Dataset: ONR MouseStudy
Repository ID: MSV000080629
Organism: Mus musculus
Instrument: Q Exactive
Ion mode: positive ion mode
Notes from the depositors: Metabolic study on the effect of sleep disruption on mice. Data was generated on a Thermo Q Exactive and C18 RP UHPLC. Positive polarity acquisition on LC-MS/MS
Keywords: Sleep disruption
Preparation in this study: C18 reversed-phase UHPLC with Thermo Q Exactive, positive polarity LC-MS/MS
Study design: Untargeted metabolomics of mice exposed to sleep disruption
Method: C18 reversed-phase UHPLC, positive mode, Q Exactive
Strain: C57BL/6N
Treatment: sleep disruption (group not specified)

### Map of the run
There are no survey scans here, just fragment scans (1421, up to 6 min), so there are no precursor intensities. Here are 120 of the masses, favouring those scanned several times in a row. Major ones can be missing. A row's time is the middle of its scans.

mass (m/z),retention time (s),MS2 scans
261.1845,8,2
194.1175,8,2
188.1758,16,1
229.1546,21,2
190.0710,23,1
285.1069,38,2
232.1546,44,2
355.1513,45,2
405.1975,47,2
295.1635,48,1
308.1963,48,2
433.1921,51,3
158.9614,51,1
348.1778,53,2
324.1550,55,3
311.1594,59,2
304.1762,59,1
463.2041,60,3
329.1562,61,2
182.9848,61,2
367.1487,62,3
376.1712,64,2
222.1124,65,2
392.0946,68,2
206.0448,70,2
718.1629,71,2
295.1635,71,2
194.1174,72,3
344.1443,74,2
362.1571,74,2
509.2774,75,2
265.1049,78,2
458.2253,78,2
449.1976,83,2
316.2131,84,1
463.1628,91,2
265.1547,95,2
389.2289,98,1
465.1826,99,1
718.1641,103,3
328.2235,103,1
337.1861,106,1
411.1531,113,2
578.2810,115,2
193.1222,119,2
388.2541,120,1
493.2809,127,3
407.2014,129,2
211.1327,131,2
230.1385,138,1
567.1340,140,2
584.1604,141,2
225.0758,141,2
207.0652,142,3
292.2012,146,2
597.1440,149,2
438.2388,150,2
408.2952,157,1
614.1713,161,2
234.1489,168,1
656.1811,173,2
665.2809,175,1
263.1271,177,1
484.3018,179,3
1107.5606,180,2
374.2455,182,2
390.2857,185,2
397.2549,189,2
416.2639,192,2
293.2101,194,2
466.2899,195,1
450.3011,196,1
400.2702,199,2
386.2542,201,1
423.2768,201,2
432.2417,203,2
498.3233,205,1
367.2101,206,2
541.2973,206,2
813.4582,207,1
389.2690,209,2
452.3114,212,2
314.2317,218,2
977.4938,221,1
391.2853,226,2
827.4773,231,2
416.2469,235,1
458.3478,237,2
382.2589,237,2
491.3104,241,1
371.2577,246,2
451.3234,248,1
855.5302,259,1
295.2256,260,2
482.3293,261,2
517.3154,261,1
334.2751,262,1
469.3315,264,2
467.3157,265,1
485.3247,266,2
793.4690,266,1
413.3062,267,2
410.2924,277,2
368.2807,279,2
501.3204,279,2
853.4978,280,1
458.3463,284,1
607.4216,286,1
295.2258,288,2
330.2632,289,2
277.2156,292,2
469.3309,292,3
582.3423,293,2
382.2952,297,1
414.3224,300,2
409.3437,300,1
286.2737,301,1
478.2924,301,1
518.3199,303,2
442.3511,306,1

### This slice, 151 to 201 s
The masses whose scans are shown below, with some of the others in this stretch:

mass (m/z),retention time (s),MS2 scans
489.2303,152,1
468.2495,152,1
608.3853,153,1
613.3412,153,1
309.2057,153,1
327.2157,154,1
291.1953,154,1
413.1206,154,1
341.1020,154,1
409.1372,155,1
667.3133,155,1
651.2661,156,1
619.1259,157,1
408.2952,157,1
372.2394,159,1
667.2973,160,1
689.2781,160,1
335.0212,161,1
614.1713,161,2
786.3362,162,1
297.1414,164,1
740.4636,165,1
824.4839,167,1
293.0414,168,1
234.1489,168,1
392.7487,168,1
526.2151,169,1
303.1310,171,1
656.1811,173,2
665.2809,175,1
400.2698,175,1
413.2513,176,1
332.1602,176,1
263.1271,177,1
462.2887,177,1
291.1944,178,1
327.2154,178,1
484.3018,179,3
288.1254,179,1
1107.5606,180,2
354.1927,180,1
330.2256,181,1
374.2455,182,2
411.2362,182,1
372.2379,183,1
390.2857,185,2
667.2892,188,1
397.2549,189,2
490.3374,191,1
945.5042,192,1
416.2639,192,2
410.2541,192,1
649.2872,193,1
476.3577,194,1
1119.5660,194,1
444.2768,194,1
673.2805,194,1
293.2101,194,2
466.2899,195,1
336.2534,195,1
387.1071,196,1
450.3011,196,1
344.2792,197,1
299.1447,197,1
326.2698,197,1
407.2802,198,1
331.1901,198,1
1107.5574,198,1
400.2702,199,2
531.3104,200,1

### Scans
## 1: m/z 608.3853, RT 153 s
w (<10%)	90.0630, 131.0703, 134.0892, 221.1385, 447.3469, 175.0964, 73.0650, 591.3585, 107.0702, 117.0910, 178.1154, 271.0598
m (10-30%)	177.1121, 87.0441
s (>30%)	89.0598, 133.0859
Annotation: Level 3: C26H54O14 | [M+NH4]+ | HO-PEG13-OH or isomer | OCCOCCOCCOCCOCCOCCOCCOCCOCCOCCOCCOCCOCCO.
Peaks:
  221.1385 = C10H21O5+
  177.1121 = C8H17O4+
  133.0859 = C6H13O3+
  117.0910 = C6H13O2+
  89.0598 = C4H9O2+
  87.0441 = C4H7O2+
  73.0650 = C4H9O+

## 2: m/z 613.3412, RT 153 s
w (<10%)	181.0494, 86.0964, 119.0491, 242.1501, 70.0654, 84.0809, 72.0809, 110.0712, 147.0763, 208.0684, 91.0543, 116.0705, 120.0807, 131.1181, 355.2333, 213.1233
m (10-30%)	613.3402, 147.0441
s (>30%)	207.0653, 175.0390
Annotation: Appears at about the same time as scan 1, and together they fit one molecule, C26H54O14, as [M+NH4]+ there and [M+Na]+ here. Tentatively HO-PEG13-OH, OCCOCCOCCOCCOCCOCCOCCOCCOCCOCCOCCOCCOCCO (C26H54O14, [M+Na]+). This ion alone may not settle the call. (p = 0.63).
Peaks:
  613.3402 = C26H54NaO14+ precursor
  207.0653 = C11H11O4+
  181.0494 = C9H9O4+
  175.0390 = C10H7O3+
  147.0441 = C9H7O2+
  119.0491 = C8H7O+

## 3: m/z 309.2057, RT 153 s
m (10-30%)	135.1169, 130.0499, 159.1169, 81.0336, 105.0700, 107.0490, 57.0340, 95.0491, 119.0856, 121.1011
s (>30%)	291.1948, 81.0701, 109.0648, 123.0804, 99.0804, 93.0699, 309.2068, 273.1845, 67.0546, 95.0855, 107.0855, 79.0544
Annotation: Losses from the precursor: H2O to 291.1948, 2 H2O to 273.1845. Small ions: 159.1169 C12H15+, 135.1169 C10H15+, 121.1011 C9H13+, 119.0856 C9H11+, 107.0855 C8H11+, 105.0700 C8H9+, 95.0855 C7H11+, 93.0699 C7H9+, 81.0701 C6H9+, 81.0336 C5H5O+, 79.0544 C6H7+, 67.0546 C5H7+, 57.0340 C3H5O+. No formula scored well. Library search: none.

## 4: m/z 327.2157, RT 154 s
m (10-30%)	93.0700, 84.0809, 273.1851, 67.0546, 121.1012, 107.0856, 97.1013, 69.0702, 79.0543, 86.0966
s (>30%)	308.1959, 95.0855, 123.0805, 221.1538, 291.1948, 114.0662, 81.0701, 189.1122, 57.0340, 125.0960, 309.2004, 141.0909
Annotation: Losses from the precursor: 2 H2O to 291.1948, 3 H2O to 273.1851. Small ions: 121.1012 C9H13+, 107.0856 C8H11+, 97.1013 C7H13+, 95.0855 C7H11+, 93.0700 C7H9+, 86.0966 C5H12N+, 84.0809 C5H10N+, 81.0701 C6H9+, 79.0543 C6H7+, 69.0702 C5H9+, 67.0546 C5H7+, 57.0340 C3H5O+. No formula scored well. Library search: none.

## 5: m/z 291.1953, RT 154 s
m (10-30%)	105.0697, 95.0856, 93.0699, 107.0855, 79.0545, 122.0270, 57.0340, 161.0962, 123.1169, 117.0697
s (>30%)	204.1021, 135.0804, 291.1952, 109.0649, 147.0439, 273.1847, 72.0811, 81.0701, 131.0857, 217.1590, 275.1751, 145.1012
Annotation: Losses from the precursor: H2O to 273.1847. Small ions: 145.1012 C11H13+, 131.0857 C10H11+, 123.1169 C9H15+, 117.0697 C9H9+, 109.0649 C7H9O+, 107.0855 C8H11+, 105.0697 C8H9+, 95.0856 C7H11+, 93.0699 C7H9+, 81.0701 C6H9+, 79.0545 C6H7+, 72.0811 C4H10N+, 57.0340 C3H5O+. No formula scored well. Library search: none.

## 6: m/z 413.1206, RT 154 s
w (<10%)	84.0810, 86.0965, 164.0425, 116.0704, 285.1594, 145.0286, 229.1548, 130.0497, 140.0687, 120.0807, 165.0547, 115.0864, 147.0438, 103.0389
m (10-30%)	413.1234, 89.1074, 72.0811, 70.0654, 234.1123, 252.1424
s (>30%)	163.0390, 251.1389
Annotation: Small ions: 116.0704 C5H10NO2+, 89.1074 C4H13N2+, 86.0965 C5H12N+, 84.0810 C5H10N+, 72.0811 C4H10N+, 70.0654 C4H8N+. No formula scored well. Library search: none.

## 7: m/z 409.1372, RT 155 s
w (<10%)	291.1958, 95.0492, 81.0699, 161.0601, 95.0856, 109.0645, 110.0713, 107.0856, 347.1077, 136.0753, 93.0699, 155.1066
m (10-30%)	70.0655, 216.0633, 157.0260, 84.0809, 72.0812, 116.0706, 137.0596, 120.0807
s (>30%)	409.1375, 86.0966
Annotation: Small ions: 120.0807 C8H10N+, 116.0706 C5H10NO2+, 107.0856 C8H11+, 95.0856 C7H11+, 95.0492 C6H7O+, 93.0699 C7H9+, 86.0966 C5H12N+, 84.0809 C5H10N+, 81.0699 C6H9+, 72.0812 C4H10N+, 70.0655 C4H8N+. Candidate ion formulas, none certain: C20H20F3N2O4+ 0.40; C15H26N2O9P+ 0.13. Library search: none.

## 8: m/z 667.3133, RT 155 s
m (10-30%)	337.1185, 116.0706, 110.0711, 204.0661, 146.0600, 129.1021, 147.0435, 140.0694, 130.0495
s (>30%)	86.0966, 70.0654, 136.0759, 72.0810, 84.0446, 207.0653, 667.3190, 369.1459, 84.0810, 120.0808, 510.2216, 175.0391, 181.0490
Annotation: Small ions: 136.0759 C8H10NO+, 130.0495 C5H8NO3+, 120.0808 C8H10N+, 116.0706 C5H10NO2+, 110.0711 C5H8N3+, 86.0966 C5H12N+, 84.0810 C5H10N+, 84.0446 C4H6NO+, 72.0810 C4H10N+, 70.0654 C4H8N+. No formula scored well. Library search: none.

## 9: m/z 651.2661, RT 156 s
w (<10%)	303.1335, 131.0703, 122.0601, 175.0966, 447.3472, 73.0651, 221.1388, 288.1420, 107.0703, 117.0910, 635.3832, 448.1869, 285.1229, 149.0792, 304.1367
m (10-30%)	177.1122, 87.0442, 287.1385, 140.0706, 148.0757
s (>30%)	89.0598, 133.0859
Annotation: Best ion formula, uncertain: C33H39N4O10+. A better scan would help confirm this. (p = 0.83).
Peaks:
  303.1335 = C16H19N2O4+
  287.1385 = C16H19N2O3+
  177.1122 = C8H17O4+
  148.0757 = C9H10NO+
  140.0706 = C7H10NO2+
  133.0859 = C6H13O3+
  131.0703 = C6H11O3+
  89.0598 = C4H9O2+
  87.0442 = C4H7O2+

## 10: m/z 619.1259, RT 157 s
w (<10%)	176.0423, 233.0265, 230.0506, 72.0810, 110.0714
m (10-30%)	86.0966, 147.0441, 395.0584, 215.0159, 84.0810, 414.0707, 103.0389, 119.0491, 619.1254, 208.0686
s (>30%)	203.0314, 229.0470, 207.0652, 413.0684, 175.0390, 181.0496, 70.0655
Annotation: Small ions: 103.0389 C4H7O3+, 86.0966 C5H12N+, 84.0810 C5H10N+, 72.0810 C4H10N+, 70.0655 C4H8N+. No formula scored well. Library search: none.

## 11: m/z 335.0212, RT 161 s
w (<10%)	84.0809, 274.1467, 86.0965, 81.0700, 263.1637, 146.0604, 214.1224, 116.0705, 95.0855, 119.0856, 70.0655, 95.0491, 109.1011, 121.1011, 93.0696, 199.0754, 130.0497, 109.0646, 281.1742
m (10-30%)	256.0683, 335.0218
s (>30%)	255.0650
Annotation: Best ion formula, uncertain: C15H11O7S+. (p = 0.68).
Possible structures for C15H10O7S [M+H]+ (probability):
  (5-hydroxy-4-oxo-2-phenylchromen-7-yl) hydrogen sulfate, O=c1cc(-c2ccccc2)oc2cc(OS(=O)(=O)O)cc(O)c12 (0.06)
  (7-hydroxy-4-oxo-2-phenylchromen-5-yl) hydrogen sulfate, O=c1cc(-c2ccccc2)oc2cc(O)cc(OS(=O)(=O)O)c12 (0.04)
  other (0.90)
Peaks:
  335.0218 = C15H11O7S+ precursor
  255.0650 = C15H11O4+ (SO3 lost)

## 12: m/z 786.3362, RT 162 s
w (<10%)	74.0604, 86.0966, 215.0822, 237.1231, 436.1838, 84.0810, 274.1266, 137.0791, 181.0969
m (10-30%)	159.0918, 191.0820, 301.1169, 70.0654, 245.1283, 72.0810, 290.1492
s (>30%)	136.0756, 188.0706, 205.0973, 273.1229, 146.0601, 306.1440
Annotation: Small ions: 159.0918 C10H11N2+, 86.0966 C5H12N+, 84.0810 C5H10N+, 74.0604 C3H8NO+, 72.0810 C4H10N+, 70.0654 C4H8N+. No formula scored well. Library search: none.

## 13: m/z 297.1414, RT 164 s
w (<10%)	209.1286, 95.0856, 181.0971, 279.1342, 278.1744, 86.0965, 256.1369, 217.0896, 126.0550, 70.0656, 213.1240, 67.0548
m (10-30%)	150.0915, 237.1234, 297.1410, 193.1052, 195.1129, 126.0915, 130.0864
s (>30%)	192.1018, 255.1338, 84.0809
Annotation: Small ions: 130.0864 C6H12NO2+, 126.0915 C7H12NO+, 95.0856 C7H11+, 86.0965 C5H12N+, 84.0809 C5H10N+. Candidate ion formulas, none certain: C12H22N2NaO5+ 0.17. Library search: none. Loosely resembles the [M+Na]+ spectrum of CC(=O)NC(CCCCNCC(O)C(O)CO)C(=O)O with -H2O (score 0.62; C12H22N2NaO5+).

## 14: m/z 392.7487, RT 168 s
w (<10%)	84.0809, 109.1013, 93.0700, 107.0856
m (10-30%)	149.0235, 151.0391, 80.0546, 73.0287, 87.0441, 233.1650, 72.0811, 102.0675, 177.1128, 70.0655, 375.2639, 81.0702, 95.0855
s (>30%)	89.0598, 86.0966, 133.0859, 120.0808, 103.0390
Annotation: Small ions: 120.0808 C8H10N+, 109.1013 C8H13+, 107.0856 C8H11+, 103.0390 C4H7O3+, 95.0855 C7H11+, 93.0700 C7H9+, 89.0598 C4H9O2+, 87.0441 C4H7O2+, 86.0966 C5H12N+, 84.0809 C5H10N+, 81.0702 C6H9+, 73.0287 C3H5O2+, 72.0811 C4H10N+, 70.0655 C4H8N+. No formula scored well. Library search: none.

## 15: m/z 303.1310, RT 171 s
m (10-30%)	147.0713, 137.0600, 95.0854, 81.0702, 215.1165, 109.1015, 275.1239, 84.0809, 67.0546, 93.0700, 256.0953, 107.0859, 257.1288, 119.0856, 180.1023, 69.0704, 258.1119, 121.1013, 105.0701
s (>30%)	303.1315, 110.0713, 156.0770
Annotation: Best ion formula, uncertain: C14H20N2NaO4+. The call may need more than this one scan. (p = 0.62).
Peaks:
  303.1315 = C14H20N2NaO4+ precursor
  256.0953 = C13H15NNaO3+ (CH5NO lost)
  215.1165 = C11H16N2NaO+ (C3H4O3 lost)
  180.1023 = C10H14NO2+
  137.0600 = C8H9O2+
  121.1013 = C9H13+
  119.0856 = C9H11+
  109.1015 = C8H13+
  107.0859 = C8H11+
  105.0701 = C8H9+
  95.0854 = C7H11+
  93.0700 = C7H9+
  84.0809 = C5H10N+
  81.0702 = C6H9+
  69.0704 = C5H9+
  67.0546 = C5H7+

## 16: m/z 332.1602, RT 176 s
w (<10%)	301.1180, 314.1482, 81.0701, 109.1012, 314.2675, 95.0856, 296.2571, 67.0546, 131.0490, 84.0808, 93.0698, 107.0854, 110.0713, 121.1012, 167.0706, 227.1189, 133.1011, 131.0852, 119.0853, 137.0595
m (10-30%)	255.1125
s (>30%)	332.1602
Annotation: Best ion formula, uncertain: C17H22N3O4+. (p = 0.53).
Peaks:
  332.1602 = C17H22N3O4+ precursor
  314.1482 = C17H20N3O3+ (H2O lost)
  301.1180 = C16H17N2O4+ (CH5N lost)
  255.1125 = C15H15N2O2+ (C2H7NO2 lost)
  227.1189 = C14H15N2O+
  167.0706 = C9H11O3+
  137.0595 = C8H9O2+
  133.1011 = C10H13+
  131.0852 = C10H11+
  131.0490 = C9H7O+
  121.1012 = C9H13+
  119.0853 = C9H11+
  110.0713 = C5H8N3+
  109.1012 = C8H13+
  107.0854 = C8H11+
  95.0856 = C7H11+
  93.0698 = C7H9+
  84.0808 = C5H10N+
  81.0701 = C6H9+
  67.0546 = C5H7+

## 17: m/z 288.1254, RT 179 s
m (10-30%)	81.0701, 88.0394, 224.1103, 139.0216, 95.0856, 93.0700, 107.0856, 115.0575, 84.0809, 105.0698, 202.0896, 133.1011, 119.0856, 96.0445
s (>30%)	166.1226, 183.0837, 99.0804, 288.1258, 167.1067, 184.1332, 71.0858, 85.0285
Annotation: Ion formula C13H22NO4S+; adduct and structure open. (p = 0.95).
Peaks:
  288.1258 = C13H22NO4S+ precursor
  224.1103 = C12H18NOS+ (CH2O2 + H2O lost)
  202.0896 = C9H16NO2S+ (C4H6O2 lost)
  184.1332 = C10H18NO2+
  183.0837 = C10H15OS+
  167.1067 = C10H15O2+
  166.1226 = C10H16NO+
  139.0216 = C7H7OS+
  133.1011 = C10H13+
  119.0856 = C9H11+
  115.0575 = C6H11S+
  107.0856 = C8H11+
  105.0698 = C8H9+
  99.0804 = C6H11O+
  96.0445 = C5H6NO+
  95.0856 = C7H11+
  93.0700 = C7H9+
  88.0394 = C3H6NO2+
  85.0285 = C4H5O2+
  84.0809 = C5H10N+
  81.0701 = C6H9+
  71.0858 = C5H11+

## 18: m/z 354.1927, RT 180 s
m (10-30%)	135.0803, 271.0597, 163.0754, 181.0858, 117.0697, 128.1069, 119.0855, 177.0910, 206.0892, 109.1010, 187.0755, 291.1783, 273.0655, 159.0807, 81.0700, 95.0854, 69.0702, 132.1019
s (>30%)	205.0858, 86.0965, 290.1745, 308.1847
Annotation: Likely formula C18H27NO6 ([M+H]+, ion C18H28NO6+). (p = 0.95). Likely class: Carboxylic acids and derivatives.
Possible structures for C18H27NO6 [M+H]+ (probability):
  CCC(C)C(NC(=O)CC1CCC(=O)C1CC=CCC(=O)O)C(=O)O (0.48)
  other (0.52)
Peaks:
  308.1847 = C17H26NO4+ (CH2O2 lost)
  290.1745 = C17H24NO3+ (CH2O2 + H2O lost)
  205.0858 = C12H13O3+
  187.0755 = C12H11O2+
  181.0858 = C10H13O3+
  177.0910 = C11H13O2+
  163.0754 = C10H11O2+
  159.0807 = C11H11O+
  135.0803 = C9H11O+
  132.1019 = C6H14NO2+
  128.1069 = C7H14NO+
  119.0855 = C9H11+
  117.0697 = C9H9+
  109.1010 = C8H13+
  95.0854 = C7H11+
  86.0965 = C5H12N+
  81.0700 = C6H9+
  69.0702 = C5H9+

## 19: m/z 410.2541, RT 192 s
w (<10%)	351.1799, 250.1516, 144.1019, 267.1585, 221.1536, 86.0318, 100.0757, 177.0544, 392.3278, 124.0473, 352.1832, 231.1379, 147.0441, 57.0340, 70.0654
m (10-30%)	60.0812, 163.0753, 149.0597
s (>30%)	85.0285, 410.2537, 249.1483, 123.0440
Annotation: acylcarnitine; CAR 15:4;O2; C22H35NO6; [M+H]+. The places of the oxygens and of any double bond are not determined.
Peaks:
  410.2537 = C22H36NO6+ precursor
  351.1799 = C19H27O6+ (C3H9N lost)
  267.1585 = C15H23O4+
  249.1483 = C15H21O3+
  221.1536 = C14H21O2+
  163.0753 = C10H11O2+
  149.0597 = C9H9O2+
  144.1019 = C7H14NO2+
  123.0440 = C7H7O2+
  100.0757 = C5H10NO+
  85.0285 = C4H5O2+
  60.0812 = C3H10N+

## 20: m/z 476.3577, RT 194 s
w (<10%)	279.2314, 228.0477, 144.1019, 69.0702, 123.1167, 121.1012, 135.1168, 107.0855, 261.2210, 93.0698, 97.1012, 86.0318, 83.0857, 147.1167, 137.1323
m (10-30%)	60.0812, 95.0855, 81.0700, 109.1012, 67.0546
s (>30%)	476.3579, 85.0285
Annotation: A weak lead: CAR 18:0;O3, C25H49NO7, [M+H]+. (p = 0.81).
Peaks:
  476.3579 = C25H50NO7+ precursor
  261.2210 = C18H29O+
  147.1167 = C11H15+
  144.1019 = C7H14NO2+
  135.1168 = C10H15+
  123.1167 = C9H15+
  121.1012 = C9H13+
  109.1012 = C8H13+
  107.0855 = C8H11+
  97.1012 = C7H13+
  95.0855 = C7H11+
  93.0698 = C7H9+
  85.0285 = C4H5O2+
  83.0857 = C6H11+
  81.0700 = C6H9+
  69.0702 = C5H9+
  67.0546 = C5H7+
  60.0812 = C3H10N+

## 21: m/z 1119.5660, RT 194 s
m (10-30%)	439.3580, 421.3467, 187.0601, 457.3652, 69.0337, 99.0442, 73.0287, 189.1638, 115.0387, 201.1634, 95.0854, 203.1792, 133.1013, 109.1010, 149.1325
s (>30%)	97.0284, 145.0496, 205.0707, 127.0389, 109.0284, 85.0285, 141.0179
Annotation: Small ions: 149.1325 C11H17+, 133.1013 C10H13+, 115.0387 C5H7O3+, 109.1010 C8H13+, 99.0442 C5H7O2+, 95.0854 C7H11+, 85.0285 C4H5O2+, 73.0287 C3H5O2+, 69.0337 C4H5O+. No formula scored well. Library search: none.

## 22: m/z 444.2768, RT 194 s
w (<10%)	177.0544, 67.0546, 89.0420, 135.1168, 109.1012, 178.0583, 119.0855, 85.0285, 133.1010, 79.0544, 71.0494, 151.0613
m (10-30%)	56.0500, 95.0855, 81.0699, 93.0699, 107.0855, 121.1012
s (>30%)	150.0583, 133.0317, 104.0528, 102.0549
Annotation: Candidate ion formulas, none certain: C23H42NO5S+ 0.70. If C23H42NO5S+: fragments: 177.0544 C10H9O3+, 150.0583 C5H12NO2S+, 135.1168 C10H15+, 133.1010 C10H13+, 133.0317 C5H9O2S+, 121.1012 C9H13+, 119.0855 C9H11+, 109.1012 C8H13+, 107.0855 C8H11+, 104.0528 C4H10NS+, 102.0549 C4H8NO2+, 95.0855 C7H11+, 93.0699 C7H9+, 89.0420 C4H9S+, 85.0285 C4H5O2+, 81.0699 C6H9+, 79.0544 C6H7+, 71.0494 C4H7O+, 67.0546 C5H7+, 56.0500 C3H6N+. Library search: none.

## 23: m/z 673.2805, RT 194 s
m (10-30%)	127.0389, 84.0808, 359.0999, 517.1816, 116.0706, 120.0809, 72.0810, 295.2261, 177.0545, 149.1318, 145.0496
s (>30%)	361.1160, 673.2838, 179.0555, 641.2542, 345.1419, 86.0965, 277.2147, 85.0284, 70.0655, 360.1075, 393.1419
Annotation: Losses from the precursor: CH4O to 641.2542. Small ions: 149.1318 C11H17+, 120.0809 C8H10N+, 116.0706 C5H10NO2+, 86.0965 C5H12N+, 85.0284 C4H5O2+, 84.0808 C5H10N+, 72.0810 C4H10N+, 70.0655 C4H8N+. No formula scored well. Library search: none.

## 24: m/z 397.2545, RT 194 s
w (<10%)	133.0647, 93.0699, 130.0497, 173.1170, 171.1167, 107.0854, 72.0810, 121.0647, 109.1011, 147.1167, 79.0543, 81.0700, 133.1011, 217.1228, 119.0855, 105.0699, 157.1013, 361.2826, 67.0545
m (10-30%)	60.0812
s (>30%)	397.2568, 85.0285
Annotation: Best ion formula, uncertain: C20H38NaO6+. This ion alone may not settle the call. (p = 0.56).
Peaks:
  397.2568 = C20H38NaO6+ precursor
  217.1228 = C14H17O2+
  173.1170 = C9H17O3+
  171.1167 = C13H15+
  157.1013 = C12H13+
  147.1167 = C11H15+
  133.1011 = C10H13+
  133.0647 = C9H9O+
  121.0647 = C8H9O+
  119.0855 = C9H11+
  109.1011 = C8H13+
  107.0854 = C8H11+
  105.0699 = C8H9+
  93.0699 = C7H9+
  85.0285 = C4H5O2+
  81.0700 = C6H9+
  79.0543 = C6H7+
  67.0545 = C5H7+

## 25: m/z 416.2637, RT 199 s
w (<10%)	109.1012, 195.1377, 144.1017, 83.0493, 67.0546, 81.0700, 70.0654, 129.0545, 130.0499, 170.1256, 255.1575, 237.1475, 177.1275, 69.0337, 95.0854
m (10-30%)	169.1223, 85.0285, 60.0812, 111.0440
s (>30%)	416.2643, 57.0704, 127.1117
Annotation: Best ion formula, uncertain: C21H38NO7+. (p = 0.50).
Peaks:
  416.2643 = C21H38NO7+ precursor
  255.1575 = C14H23O4+
  237.1475 = C14H21O3+
  195.1377 = C12H19O2+
  177.1275 = C12H17O+
  169.1223 = C10H17O2+
  144.1017 = C7H14NO2+
  130.0499 = C5H8NO3+
  129.0545 = C6H9O3+
  127.1117 = C8H15O+
  111.0440 = C6H7O2+
  109.1012 = C8H13+
  95.0854 = C7H11+
  85.0285 = C4H5O2+
  83.0493 = C5H7O+
  81.0700 = C6H9+
  70.0654 = C4H8N+
  69.0337 = C4H5O+
  67.0546 = C5H7+
  60.0812 = C3H10N+
  57.0704 = C4H9+

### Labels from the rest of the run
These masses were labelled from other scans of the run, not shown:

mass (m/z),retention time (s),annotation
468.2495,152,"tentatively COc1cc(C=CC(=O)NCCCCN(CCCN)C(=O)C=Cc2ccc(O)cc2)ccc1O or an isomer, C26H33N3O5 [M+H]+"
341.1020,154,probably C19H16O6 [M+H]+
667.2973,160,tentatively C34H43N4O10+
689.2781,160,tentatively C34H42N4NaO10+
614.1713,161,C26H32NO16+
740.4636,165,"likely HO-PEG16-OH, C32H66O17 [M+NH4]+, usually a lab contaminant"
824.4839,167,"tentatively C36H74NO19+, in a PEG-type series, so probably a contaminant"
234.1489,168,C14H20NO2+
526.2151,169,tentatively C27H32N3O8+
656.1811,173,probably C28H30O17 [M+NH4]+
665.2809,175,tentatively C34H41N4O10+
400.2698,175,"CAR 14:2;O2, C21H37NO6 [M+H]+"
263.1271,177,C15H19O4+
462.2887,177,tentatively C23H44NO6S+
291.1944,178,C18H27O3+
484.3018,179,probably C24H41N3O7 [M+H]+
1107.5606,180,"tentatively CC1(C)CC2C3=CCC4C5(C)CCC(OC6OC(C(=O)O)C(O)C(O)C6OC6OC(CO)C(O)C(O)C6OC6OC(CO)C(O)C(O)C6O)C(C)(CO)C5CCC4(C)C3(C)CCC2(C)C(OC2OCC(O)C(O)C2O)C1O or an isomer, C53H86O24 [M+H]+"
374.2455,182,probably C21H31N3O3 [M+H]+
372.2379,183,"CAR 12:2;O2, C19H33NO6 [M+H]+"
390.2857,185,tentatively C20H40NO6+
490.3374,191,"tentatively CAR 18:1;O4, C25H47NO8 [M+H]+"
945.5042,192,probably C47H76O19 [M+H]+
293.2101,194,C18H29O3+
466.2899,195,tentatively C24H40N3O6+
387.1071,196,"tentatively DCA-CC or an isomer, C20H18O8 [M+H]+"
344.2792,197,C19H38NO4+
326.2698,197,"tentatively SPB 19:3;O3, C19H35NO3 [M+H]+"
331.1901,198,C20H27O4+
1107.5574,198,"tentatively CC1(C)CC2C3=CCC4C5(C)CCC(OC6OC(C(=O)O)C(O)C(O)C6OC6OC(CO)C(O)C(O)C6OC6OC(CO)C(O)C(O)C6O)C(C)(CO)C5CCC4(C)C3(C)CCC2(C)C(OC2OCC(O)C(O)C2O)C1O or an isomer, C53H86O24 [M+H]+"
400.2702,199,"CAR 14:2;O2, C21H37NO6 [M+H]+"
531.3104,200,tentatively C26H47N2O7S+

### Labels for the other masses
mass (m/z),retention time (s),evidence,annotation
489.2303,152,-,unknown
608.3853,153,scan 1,"tentatively HO-PEG13-OH or an isomer, C26H54O14 [M+NH4]+, usually a lab contaminant"
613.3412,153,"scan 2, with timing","probably [M+Na]+ of the molecule that gives 608.3853 (tentatively HO-PEG13-OH or an isomer), usually a lab contaminant"
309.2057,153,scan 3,unknown
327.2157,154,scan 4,unknown
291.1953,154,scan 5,unknown
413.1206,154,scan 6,unknown
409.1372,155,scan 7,unknown
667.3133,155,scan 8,unknown
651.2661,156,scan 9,tentatively C33H39N4O10+
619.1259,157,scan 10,unknown
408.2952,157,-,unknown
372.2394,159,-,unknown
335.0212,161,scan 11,tentatively C15H11O7S+
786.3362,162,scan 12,unknown
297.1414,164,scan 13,unknown
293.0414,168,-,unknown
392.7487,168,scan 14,unknown
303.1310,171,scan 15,tentatively C14H20N2NaO4+
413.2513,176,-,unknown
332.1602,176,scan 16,tentatively C17H22N3O4+
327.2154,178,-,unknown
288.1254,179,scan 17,C13H22NO4S+
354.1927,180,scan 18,probably C18H27NO6 [M+H]+
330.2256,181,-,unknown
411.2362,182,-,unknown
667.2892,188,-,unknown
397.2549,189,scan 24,tentatively C20H38NaO6+
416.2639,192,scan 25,tentatively C21H38NO7+
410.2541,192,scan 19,"CAR 15:4;O2, C22H35NO6 [M+H]+"
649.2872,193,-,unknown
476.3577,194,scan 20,"tentatively CAR 18:0;O3, C25H49NO7 [M+H]+"
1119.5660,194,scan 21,unknown
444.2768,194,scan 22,unknown
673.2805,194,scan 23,unknown
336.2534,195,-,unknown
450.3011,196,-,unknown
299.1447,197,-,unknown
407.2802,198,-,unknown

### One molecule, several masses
- At 153 s, 2 masses probably come from one molecule, tentatively HO-PEG13-OH or an isomer (C26H54O14), usually a lab contaminant: 608.3853 [M+NH4]+ and 613.3412 [M+Na]+.